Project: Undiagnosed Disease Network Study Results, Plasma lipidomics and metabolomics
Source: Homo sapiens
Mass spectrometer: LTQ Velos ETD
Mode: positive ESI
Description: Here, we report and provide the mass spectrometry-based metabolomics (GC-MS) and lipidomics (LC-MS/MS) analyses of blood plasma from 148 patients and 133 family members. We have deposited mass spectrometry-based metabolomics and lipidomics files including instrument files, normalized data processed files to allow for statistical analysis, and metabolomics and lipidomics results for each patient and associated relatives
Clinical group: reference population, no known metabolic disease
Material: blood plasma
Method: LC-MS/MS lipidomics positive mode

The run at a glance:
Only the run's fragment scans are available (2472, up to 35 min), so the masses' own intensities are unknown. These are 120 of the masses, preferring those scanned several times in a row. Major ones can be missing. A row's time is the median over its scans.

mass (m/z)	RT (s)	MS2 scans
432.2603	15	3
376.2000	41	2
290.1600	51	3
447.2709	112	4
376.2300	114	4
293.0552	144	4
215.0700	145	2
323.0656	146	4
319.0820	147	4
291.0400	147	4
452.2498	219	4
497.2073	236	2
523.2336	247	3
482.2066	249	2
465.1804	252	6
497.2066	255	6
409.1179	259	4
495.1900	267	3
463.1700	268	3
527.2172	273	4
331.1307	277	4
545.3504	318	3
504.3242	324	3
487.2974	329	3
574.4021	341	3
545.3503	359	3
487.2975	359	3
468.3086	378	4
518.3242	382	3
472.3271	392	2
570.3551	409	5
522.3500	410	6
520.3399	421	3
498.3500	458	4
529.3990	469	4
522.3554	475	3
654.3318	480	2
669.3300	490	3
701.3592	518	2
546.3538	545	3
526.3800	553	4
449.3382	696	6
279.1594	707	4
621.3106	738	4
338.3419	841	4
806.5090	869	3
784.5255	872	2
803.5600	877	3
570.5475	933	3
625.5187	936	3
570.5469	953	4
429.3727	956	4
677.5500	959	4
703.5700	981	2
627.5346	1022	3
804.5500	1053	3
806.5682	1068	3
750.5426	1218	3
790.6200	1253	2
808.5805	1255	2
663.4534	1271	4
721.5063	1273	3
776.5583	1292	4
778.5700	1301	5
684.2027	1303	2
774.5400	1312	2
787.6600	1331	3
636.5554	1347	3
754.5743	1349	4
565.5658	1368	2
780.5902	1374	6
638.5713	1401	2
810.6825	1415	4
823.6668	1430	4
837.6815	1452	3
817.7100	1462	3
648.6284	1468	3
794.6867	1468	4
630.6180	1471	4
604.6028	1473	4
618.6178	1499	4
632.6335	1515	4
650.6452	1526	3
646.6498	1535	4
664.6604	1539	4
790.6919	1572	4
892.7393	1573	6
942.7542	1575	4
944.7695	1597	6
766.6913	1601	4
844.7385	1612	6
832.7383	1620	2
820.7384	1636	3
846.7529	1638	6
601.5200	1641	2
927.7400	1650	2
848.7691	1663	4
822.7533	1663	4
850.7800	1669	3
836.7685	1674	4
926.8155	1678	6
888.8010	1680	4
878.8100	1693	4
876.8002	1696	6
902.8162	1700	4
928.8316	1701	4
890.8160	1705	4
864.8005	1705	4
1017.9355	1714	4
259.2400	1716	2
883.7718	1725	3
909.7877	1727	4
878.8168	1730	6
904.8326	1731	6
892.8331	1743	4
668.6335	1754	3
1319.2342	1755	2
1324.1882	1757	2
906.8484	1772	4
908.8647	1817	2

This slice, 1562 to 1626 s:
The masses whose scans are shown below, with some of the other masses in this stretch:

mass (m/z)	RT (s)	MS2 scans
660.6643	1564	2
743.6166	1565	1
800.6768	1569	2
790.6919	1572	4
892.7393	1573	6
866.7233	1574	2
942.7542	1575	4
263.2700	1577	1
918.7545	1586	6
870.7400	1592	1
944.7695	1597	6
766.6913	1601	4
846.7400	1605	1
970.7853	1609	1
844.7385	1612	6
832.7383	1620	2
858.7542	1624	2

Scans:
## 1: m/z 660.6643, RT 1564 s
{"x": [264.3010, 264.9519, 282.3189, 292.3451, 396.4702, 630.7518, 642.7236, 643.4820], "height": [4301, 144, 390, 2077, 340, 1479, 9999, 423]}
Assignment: Ion formula C44H86NO2+; adduct and structure open. A better scan would help confirm this. Some main peaks are unassigned, so the spectrum may be mixed.

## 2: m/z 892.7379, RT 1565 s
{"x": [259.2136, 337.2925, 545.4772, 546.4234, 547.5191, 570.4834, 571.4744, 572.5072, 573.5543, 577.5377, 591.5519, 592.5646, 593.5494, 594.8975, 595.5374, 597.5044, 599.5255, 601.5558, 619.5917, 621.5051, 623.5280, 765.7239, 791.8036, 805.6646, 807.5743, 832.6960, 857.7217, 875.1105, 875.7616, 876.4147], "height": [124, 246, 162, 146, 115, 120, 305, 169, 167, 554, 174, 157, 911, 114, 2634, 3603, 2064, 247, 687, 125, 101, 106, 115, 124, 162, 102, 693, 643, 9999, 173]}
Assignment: Tentative composition C57H98NO6+.

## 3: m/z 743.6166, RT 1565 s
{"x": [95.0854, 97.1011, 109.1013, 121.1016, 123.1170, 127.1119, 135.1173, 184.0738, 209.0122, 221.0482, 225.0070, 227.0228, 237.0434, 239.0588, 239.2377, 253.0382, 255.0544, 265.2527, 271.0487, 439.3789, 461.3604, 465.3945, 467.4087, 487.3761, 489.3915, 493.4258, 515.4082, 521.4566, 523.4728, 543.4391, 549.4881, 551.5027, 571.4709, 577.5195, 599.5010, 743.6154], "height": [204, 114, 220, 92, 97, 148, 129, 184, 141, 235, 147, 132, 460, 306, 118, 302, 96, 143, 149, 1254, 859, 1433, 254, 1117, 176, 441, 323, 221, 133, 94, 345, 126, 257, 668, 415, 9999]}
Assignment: Tentative composition C45H84NaO6+.
Peaks:
- 95.0854 C7H11+
- 97.1011 C7H13+
- 109.1013 C8H13+
- 121.1016 C9H13+
- 123.1170 C9H15+
- 127.1119 C8H15O+
- 135.1173 C10H15+
- 239.2377 C16H31O+
- 265.2527 C18H33O+
- 439.3789 C27H51O4+
- 461.3604 C27H50NaO4+
- 465.3945 C29H53O4+
- 487.3761 C29H52NaO4+
- 489.3915 C29H54NaO4+
- 493.4258 C31H57O4+
- 515.4082 C31H56NaO4+
- 523.4728 C33H63O4+
- 543.4391 C33H60NaO4+
- 571.4709 C35H64NaO4+ (loss of C10H20O2)
- 599.5010 C37H68NaO4+ (loss of C8H16O2)
- 743.6154 C45H84NaO6+ precursor

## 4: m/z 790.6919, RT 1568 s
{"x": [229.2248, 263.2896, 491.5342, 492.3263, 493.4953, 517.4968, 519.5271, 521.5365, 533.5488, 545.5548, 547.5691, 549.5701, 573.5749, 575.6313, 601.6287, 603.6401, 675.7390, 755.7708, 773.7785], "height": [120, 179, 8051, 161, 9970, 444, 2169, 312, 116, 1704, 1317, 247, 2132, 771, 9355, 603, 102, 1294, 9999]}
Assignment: Ion formula C49H92NO6+; adduct and structure open. A better scan would help confirm this.

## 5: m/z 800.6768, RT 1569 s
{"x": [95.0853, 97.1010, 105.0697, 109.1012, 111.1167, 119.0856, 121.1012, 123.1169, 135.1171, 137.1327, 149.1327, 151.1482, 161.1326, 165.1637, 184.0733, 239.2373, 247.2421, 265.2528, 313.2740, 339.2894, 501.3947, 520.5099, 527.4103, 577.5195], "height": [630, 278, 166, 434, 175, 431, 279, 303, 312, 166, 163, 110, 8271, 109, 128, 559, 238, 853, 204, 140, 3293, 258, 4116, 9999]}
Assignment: Tentative composition C50H90NO6+.
Peaks:
- 95.0853 C7H11+
- 109.1012 C8H13+
- 119.0856 C9H11+
- 161.1326 C12H17+
- 239.2373 C16H31O+
- 265.2528 C18H33O+
- 501.3947 C32H53O4+
- 527.4103 C34H55O4+
- 577.5195 C37H69O4+

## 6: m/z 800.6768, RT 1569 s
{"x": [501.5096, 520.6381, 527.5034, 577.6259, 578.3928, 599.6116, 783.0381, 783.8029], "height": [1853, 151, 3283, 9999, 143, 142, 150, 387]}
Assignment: Tentative composition C50H90NO6+.
Peaks:
- 527.5034 C33H67O4+
- 577.6259 C40H81O+

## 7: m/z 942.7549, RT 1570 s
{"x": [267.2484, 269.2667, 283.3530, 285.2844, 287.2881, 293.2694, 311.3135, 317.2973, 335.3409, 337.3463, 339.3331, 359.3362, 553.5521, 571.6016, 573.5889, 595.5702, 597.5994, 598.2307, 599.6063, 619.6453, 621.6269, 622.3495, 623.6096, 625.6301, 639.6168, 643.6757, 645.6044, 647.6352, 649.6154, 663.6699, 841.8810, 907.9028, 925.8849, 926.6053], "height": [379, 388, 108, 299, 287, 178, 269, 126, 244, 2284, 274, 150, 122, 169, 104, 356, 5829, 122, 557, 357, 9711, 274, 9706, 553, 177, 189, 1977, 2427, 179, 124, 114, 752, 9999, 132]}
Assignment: Tentative composition C61H100NO6+. A better scan would help confirm this.

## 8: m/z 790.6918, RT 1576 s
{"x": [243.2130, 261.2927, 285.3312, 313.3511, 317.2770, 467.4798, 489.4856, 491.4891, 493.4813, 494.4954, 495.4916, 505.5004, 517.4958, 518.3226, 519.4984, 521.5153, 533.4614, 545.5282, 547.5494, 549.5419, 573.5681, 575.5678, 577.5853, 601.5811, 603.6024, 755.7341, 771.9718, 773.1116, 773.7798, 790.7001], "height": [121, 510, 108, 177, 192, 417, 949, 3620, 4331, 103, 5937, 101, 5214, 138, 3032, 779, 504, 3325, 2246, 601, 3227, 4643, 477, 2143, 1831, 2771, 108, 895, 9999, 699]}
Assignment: Tentative composition C49H92NO6+.

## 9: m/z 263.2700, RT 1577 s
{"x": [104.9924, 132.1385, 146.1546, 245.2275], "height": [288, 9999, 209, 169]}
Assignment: Tentative composition C14H35N2O2+.
Peaks:
- 132.1385 C7H18NO+ (loss of C7H17NO)

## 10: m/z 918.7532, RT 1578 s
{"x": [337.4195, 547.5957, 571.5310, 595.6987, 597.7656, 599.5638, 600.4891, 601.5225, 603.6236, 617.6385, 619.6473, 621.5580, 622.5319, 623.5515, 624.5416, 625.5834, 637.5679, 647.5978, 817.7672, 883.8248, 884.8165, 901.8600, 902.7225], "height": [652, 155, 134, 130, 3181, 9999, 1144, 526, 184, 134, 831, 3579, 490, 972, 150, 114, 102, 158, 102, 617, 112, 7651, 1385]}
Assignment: Tentative composition C59H100NO6+.
Peaks:
- 600.4891 C42H64O2+•
- 621.5580 C43H73O2+
- 902.7225 C58H96NO6+ (loss of CH4)

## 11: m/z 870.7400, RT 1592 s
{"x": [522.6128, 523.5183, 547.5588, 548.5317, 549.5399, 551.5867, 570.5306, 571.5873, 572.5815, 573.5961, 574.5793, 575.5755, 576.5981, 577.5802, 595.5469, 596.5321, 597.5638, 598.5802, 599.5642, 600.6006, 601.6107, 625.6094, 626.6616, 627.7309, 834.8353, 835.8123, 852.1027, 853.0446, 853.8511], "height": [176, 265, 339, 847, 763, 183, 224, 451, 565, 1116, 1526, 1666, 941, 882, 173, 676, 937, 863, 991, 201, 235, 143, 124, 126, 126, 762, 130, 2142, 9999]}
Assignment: Tentative composition C55H98NO6+. The selected precursor is its M+2 isotope peak.

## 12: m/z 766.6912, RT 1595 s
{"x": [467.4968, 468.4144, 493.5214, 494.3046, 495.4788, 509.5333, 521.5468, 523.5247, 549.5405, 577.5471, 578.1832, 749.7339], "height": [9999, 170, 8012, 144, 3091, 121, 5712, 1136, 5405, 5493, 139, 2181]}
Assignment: Ion formula C47H92NO6+; adduct and structure open. A better scan would help confirm this.

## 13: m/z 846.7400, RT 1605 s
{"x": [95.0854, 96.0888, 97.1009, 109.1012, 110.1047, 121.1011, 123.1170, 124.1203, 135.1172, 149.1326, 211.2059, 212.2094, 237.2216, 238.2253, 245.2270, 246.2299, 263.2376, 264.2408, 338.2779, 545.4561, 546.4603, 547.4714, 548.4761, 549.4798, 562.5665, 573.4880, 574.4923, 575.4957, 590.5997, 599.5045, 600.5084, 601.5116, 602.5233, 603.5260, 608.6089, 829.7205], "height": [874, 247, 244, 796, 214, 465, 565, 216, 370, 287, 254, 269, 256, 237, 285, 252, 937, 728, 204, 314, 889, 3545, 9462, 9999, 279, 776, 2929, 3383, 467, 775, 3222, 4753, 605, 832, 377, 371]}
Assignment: Ion formula C53H98NO6+; adduct and structure open. The selected precursor is its M+2 isotope peak.

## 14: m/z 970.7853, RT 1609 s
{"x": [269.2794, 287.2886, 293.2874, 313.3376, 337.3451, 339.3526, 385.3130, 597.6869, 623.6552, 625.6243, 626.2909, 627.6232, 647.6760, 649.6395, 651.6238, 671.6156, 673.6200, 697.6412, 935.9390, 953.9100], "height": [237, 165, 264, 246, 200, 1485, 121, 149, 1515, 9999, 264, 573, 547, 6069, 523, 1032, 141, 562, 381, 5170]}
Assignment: Tentative composition C63H104NO6+.

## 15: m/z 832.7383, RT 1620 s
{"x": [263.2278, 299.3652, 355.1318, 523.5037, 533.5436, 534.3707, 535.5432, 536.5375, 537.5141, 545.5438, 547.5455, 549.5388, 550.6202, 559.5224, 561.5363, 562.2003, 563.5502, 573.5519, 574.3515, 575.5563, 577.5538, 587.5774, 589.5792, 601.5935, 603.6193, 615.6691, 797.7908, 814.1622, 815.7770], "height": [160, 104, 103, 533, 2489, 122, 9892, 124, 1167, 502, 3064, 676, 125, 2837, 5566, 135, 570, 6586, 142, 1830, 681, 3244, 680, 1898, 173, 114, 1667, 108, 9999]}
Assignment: Ion formula C52H98NO6+; adduct and structure open. A better scan would help confirm this.

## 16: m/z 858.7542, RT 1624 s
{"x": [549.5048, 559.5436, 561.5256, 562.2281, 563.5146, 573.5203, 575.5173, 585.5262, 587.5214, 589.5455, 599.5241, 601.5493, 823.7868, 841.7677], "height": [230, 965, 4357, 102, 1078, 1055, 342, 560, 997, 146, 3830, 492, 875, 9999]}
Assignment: Tentative composition C54H100NO6+.

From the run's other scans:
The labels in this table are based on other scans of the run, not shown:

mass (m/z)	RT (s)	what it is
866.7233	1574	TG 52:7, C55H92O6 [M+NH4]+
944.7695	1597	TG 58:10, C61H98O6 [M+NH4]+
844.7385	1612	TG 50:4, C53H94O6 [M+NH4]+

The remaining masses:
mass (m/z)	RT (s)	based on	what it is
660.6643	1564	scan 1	probably C44H86NO2+ (the spectrum may be mixed)
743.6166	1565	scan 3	tentatively C45H84NaO6+
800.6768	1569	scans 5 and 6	tentatively C50H90NO6+
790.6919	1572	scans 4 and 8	probably C49H92NO6+
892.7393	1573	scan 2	tentatively C57H98NO6+
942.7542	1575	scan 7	tentatively C61H100NO6+
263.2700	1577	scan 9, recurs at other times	tentatively C14H35N2O2+ (perhaps background, or a peak's tail)
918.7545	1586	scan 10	tentatively C59H100NO6+
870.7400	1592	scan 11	perhaps an isotope peak of C55H98NO6+
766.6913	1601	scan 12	probably C47H92NO6+
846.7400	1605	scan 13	perhaps an isotope peak of C53H98NO6+
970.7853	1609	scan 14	tentatively C63H104NO6+
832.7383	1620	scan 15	probably C52H98NO6+
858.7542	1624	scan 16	tentatively C54H100NO6+